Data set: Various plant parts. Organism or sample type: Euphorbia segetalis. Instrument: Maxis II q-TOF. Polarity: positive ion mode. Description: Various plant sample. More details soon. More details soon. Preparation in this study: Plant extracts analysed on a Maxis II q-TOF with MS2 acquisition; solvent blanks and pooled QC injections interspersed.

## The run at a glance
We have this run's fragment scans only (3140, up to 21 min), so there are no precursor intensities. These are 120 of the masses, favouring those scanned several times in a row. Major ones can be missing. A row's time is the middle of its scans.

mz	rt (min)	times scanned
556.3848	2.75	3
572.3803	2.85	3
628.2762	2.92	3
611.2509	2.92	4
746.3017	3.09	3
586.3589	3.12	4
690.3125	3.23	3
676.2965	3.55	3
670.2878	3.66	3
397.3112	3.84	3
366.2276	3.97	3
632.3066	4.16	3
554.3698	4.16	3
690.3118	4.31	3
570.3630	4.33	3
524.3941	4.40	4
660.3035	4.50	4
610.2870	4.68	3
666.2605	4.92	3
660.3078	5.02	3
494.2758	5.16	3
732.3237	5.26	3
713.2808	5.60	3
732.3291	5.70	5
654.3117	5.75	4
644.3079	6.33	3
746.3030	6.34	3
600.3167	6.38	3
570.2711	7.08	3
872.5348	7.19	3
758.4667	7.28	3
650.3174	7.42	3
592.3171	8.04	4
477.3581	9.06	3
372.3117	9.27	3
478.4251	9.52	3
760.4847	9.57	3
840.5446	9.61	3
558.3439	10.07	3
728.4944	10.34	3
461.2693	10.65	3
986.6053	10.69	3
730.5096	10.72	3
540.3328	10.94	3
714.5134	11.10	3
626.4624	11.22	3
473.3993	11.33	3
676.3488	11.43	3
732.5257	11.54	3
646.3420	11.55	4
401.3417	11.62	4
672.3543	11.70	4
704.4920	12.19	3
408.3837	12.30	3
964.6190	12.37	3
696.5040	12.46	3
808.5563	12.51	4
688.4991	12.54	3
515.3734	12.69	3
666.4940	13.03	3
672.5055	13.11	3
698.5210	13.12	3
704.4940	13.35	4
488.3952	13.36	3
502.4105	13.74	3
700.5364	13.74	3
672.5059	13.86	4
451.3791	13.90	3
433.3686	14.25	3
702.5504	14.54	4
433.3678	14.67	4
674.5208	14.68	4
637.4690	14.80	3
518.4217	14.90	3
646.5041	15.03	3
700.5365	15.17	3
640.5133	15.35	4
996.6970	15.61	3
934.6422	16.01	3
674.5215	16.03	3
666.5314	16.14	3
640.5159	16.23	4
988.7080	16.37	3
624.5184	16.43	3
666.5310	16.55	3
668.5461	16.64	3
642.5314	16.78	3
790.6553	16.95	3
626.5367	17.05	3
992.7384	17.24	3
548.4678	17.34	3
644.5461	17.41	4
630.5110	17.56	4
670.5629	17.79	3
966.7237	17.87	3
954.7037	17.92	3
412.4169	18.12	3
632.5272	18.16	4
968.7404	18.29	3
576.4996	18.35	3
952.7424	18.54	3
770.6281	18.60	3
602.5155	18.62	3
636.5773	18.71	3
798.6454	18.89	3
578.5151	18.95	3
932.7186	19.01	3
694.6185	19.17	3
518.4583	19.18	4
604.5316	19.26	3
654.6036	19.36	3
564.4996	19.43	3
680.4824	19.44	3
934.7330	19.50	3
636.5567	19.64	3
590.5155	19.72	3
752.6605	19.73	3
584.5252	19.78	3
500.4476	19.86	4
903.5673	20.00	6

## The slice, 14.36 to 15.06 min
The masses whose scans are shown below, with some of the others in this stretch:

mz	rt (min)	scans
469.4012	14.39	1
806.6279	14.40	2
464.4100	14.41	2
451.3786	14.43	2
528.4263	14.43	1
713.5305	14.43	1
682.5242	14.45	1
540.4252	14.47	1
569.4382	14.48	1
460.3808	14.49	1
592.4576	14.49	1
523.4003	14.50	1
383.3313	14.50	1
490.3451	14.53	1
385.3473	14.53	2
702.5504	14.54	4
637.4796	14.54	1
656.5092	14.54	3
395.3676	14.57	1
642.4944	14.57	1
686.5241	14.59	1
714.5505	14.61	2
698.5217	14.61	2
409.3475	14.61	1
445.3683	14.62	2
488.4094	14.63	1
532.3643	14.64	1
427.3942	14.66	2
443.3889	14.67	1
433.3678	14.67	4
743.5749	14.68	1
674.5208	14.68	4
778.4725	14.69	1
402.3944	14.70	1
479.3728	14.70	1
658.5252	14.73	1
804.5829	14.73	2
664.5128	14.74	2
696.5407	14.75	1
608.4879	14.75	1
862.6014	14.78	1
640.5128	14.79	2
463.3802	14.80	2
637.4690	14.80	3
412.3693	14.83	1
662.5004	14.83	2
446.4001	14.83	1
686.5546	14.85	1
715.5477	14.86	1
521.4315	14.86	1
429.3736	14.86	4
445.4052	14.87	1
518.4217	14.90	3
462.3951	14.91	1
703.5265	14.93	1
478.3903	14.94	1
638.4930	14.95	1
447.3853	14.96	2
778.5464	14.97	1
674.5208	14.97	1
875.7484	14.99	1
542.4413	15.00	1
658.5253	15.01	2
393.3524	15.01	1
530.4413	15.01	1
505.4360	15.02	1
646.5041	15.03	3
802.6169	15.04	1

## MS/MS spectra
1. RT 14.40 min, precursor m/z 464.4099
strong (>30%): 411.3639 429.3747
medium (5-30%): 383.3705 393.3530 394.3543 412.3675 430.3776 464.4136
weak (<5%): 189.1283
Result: Ion formula probably C29H54NO3+. Another ion of the same compound would help confirm this.

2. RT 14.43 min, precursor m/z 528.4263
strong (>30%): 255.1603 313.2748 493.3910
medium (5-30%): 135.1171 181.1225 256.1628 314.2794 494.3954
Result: Composition C30H58NO6+; not identified further. Confidence 0.99.
Annotated peaks:
  m/z 135.1171 C10H15+
  m/z 181.1225 C11H17O2+
  m/z 255.1603 C17H21NO+•

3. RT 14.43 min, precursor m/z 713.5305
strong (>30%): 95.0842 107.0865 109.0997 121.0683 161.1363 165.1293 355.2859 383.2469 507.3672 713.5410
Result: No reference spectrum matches. Formula: undetermined.

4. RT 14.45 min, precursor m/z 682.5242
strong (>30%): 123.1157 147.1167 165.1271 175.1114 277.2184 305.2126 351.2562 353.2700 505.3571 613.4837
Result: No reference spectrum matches. Formula: undetermined. By mass alone: 165.1271 C11H17O+, 147.1167 C11H15+.

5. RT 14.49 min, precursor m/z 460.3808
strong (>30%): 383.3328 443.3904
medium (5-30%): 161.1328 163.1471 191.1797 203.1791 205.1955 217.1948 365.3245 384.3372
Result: C29H50NO3+; most likely C29H46O3 as [M+NH4]+. No structure assigned.

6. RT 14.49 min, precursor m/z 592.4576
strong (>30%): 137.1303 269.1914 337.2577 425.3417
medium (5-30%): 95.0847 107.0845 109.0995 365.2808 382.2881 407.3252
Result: Ion formula probably C35H62NO6+.

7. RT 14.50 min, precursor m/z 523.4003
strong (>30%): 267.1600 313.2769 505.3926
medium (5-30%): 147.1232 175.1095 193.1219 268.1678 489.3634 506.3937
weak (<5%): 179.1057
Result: Composition C31H55O6+; not identified further. A better scan would help confirm this.

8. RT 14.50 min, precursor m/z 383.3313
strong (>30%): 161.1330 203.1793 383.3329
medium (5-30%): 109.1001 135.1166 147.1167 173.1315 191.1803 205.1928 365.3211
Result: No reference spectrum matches. Formula: undetermined. By mass alone: 173.1315 C13H17+, 147.1167 C11H15+, 135.1166 C10H15+.

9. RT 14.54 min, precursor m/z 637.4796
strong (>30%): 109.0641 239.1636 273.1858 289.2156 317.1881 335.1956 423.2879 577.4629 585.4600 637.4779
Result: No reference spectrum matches. Formula: undetermined.

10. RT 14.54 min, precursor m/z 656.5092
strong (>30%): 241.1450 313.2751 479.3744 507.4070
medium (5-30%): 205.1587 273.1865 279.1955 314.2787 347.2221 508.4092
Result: Composition C37H70NO8+; not identified further. Confidence 0.99.
Annotated peaks:
  m/z 205.1587 C14H21O+
  m/z 241.1450 C16H19NO+•
  m/z 279.1955 C17H27O3+
  m/z 313.2751 C22H35N+•
  m/z 347.2221 C21H31O4+
  m/z 507.4070 C34H53NO2+•

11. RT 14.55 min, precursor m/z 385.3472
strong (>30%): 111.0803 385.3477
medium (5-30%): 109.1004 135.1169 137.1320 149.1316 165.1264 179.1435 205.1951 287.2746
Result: C27H45O+; most likely C27H44O as [M+H]+. No structure assigned. Confidence 0.70.
Annotated peaks:
  m/z 109.1004 C8H13+
  m/z 111.0803 C7H11O+
  m/z 135.1169 C10H15+
  m/z 137.1320 C10H17+
  m/z 149.1316 C11H17+
  m/z 165.1264 C11H17O+
  m/z 179.1435 C12H19O+
  m/z 205.1951 C15H25+
  m/z 385.3477 precursor

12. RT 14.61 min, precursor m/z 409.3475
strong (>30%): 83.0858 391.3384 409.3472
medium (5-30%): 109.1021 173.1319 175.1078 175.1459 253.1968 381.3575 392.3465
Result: Ion formula probably C29H45O+. Possibly formed in the source.

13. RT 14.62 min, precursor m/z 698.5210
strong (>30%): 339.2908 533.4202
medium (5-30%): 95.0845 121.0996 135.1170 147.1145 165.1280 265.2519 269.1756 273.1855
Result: Ion formula probably C39H72NO9+. Confidence 0.54.
Annotated peaks:
  m/z 95.0845 C7H11+
  m/z 135.1170 C10H15+
  m/z 165.1280 C11H17O+
  m/z 265.2519 C18H33O+
  m/z 269.1756 C18H23NO+•
  m/z 273.1855 C18H25O2+
  m/z 339.2908 C24H37N+•
  m/z 533.4202 C33H57O5+

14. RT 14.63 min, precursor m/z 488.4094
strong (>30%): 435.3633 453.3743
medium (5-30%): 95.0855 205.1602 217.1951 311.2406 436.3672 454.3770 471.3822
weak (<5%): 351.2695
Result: Ion formula probably C31H54NO3+. A better scan would help confirm this.

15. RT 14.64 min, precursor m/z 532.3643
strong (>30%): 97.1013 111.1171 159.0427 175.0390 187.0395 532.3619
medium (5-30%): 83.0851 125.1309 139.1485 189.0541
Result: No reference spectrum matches. Formula: undetermined. By mass alone: 139.1485 C10H19+, 111.1171 C8H15+, 97.1013 C7H13+, 83.0851 C6H11+.

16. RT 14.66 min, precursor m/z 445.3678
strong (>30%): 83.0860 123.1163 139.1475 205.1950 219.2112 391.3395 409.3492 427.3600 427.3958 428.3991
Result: Composition C29H49O3+; not identified further.

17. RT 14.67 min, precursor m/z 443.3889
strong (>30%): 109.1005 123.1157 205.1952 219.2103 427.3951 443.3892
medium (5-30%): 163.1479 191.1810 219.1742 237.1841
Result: C30H51O2+; most likely C30H50O2 as [M+H]+. No structure assigned. Confidence 0.94.
Annotated peaks:
  m/z 109.1005 C8H13+
  m/z 123.1157 C9H15+
  m/z 163.1479 C12H19+
  m/z 205.1952 C15H25+
  m/z 219.1742 C15H23O+
  m/z 219.2103 C16H27+
  m/z 237.1841 C15H25O2+
  m/z 443.3892 precursor

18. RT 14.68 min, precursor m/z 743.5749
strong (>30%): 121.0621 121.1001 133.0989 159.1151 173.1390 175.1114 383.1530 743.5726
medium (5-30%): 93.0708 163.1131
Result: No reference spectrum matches. Formula: undetermined. By mass alone: 173.1390 C7H17N4O+.

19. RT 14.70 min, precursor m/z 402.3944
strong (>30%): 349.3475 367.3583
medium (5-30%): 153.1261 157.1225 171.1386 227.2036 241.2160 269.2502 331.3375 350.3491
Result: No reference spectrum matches. Formula: undetermined. By mass alone: 157.1225 C9H17O2+.

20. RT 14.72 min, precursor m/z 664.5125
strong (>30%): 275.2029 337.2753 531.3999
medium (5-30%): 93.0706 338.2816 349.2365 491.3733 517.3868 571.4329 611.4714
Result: Composition C39H70NO7+; not identified further. Confidence 0.97.
Annotated peaks:
  m/z 93.0706 C7H9+
  m/z 337.2753 C24H35N+•
  m/z 349.2365 C21H33O4+
  m/z 491.3733 C30H51O5+
  m/z 517.3868 C32H53O5+
  m/z 571.4329 C36H59O5+
  m/z 611.4714 C35H65NO7+•

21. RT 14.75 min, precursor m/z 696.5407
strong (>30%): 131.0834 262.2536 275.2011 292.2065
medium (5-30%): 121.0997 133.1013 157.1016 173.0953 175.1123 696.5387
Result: Ion formula probably C40H74NO8+. Confidence 0.59.
Annotated peaks:
  m/z 157.1016 C12H13+
  m/z 173.0953 C12H13O+
  m/z 175.1123 C12H15O+
  m/z 262.2536 C18H32N+
  m/z 275.2011 C18H27O2+
  m/z 292.2065 C21H26N+
  m/z 696.5387 precursor

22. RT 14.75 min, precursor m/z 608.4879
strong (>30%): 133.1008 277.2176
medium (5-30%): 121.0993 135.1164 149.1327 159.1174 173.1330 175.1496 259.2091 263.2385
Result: Ion formula probably C36H66NO6+.

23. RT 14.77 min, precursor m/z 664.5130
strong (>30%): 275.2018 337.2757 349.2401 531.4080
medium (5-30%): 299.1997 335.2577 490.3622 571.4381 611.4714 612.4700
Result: Composition C39H70NO7+; not identified further. Confidence 0.97.
Annotated peaks:
  m/z 299.1997 C20H27O2+
  m/z 335.2577 C21H35O3+
  m/z 337.2757 C24H35N+•
  m/z 349.2401 C24H31NO+•
  m/z 490.3622 C30H50O5+•
  m/z 531.4080 C36H53NO2+•
  m/z 611.4714 C35H65NO7+•

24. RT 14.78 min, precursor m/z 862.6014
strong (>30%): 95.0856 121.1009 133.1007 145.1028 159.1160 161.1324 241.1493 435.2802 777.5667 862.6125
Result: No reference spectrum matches. Formula: undetermined. By mass alone: 161.1324 C12H17+, 159.1160 C12H15+, 95.0856 C7H11+.

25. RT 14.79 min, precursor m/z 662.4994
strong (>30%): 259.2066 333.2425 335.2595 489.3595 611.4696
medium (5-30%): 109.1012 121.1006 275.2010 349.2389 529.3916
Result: Ion formula probably C39H68NO7+. Confidence 0.53.
Annotated peaks:
  m/z 109.1012 C8H13+
  m/z 275.2010 C18H27O2+
  m/z 333.2425 C21H33O3+
  m/z 335.2595 C24H33N+•
  m/z 349.2389 C24H31NO+•
  m/z 529.3916 C36H51NO2+•

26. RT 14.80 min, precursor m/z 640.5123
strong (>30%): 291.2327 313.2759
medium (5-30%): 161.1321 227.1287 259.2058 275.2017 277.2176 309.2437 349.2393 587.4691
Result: Ion formula probably C37H70NO7+. A better scan would help confirm this.

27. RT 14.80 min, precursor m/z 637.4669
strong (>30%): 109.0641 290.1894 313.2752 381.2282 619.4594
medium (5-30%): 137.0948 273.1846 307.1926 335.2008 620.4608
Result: Ion formula probably C37H65O8+. Another ion of the same compound would help confirm this.

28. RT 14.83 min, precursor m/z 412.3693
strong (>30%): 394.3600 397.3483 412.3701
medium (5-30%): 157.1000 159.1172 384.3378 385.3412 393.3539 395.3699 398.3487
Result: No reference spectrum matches. Formula: undetermined. Neutral losses: C2H4 to 384.3378. By mass alone: 159.1172 C12H15+, 157.1000 C12H13+.

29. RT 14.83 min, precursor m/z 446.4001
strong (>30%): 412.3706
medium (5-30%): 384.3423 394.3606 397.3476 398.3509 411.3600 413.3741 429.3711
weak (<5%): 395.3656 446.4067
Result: Composition C29H52NO2+; not identified further. Another ion of the same compound would help confirm this. Confidence 0.95.
Annotated peaks:
  m/z 411.3600 C29H47O+
  m/z 412.3706 C29H48O+•
  m/z 429.3711 C29H49O2+

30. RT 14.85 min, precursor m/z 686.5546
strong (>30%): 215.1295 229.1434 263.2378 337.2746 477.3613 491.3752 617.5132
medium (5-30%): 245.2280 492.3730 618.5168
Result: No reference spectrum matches. Formula: undetermined.

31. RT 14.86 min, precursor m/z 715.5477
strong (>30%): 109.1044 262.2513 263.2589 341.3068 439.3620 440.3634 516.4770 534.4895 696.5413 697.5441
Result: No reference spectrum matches. Formula: undetermined.

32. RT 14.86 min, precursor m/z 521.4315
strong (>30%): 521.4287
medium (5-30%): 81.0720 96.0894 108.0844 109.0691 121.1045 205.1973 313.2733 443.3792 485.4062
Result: Ion formula probably C31H57N2O4+.

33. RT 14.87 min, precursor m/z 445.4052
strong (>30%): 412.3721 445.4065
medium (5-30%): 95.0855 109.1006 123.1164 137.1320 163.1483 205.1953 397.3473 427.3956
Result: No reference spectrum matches. Formula: undetermined. By mass alone: 163.1483 C12H19+, 137.1320 C10H17+, 123.1164 C9H15+, 109.1006 C8H13+, 95.0855 C7H11+.

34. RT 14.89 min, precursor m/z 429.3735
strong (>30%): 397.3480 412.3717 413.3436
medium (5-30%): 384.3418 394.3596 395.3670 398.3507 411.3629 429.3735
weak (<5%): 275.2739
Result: Composition C29H49O2+; not identified further. A better scan would help confirm this.

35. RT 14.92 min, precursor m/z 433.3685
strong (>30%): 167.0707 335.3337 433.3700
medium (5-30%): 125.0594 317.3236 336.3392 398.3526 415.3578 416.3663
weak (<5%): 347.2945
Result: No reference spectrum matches. Formula: undetermined. Neutral losses: H2O to 415.3578. By mass alone: 125.0594 C7H9O2+.

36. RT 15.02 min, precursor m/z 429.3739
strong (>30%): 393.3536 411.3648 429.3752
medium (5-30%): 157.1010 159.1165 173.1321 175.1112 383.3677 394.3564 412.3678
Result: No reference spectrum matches. Formula: undetermined. Neutral losses: CH2O2 to 383.3677. By mass alone: 173.1321 C13H17+, 159.1165 C12H15+, 157.1010 C12H13+.

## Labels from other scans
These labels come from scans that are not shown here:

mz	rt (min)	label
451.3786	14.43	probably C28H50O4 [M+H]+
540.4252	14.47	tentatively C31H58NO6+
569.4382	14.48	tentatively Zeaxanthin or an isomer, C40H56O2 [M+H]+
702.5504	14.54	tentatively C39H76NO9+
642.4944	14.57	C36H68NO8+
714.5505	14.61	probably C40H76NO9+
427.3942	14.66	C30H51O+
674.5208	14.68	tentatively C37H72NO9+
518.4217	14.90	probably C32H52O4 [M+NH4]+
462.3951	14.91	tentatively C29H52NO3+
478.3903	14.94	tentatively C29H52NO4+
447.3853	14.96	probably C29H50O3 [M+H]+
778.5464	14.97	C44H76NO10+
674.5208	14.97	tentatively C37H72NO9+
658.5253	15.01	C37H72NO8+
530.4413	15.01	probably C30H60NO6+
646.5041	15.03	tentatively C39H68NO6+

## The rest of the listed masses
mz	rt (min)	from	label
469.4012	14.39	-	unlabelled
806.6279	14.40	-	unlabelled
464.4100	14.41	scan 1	tentatively C29H54NO3+
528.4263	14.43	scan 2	C30H58NO6+
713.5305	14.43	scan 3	unlabelled
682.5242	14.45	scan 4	unlabelled
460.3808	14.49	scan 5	probably C29H46O3 [M+NH4]+
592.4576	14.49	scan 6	tentatively C35H62NO6+
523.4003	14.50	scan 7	probably C31H55O6+
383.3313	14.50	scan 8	unlabelled
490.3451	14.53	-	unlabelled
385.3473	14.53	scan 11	probably C27H44O [M+H]+
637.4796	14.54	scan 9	unlabelled
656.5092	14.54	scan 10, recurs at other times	C37H70NO8+ (perhaps background, or a peak's tail)
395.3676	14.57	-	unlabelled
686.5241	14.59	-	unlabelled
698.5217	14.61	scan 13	tentatively C39H72NO9+
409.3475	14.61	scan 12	tentatively C29H45O+
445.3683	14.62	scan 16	probably C29H49O3+
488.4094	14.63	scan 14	tentatively C31H54NO3+
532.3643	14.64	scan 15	unlabelled
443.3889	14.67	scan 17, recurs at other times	probably C30H50O2 [M+H]+ (perhaps background, or a peak's tail)
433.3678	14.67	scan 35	unlabelled
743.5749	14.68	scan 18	unlabelled
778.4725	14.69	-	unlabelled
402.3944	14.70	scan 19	unlabelled
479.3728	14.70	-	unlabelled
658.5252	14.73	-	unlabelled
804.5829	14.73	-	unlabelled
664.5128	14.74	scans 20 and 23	C39H70NO7+
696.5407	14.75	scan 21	tentatively C40H74NO8+
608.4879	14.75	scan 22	tentatively C36H66NO6+
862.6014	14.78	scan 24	unlabelled
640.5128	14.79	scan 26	tentatively C37H70NO7+
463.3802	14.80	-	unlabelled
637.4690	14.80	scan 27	tentatively C37H65O8+
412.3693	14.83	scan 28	unlabelled
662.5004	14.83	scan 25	tentatively C39H68NO7+
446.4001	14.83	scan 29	probably C29H52NO2+
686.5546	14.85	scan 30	unlabelled
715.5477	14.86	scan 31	unlabelled
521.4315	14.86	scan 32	tentatively C31H57N2O4+
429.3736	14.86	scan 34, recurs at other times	probably C29H49O2+ (perhaps background, or a peak's tail)
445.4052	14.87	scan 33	unlabelled
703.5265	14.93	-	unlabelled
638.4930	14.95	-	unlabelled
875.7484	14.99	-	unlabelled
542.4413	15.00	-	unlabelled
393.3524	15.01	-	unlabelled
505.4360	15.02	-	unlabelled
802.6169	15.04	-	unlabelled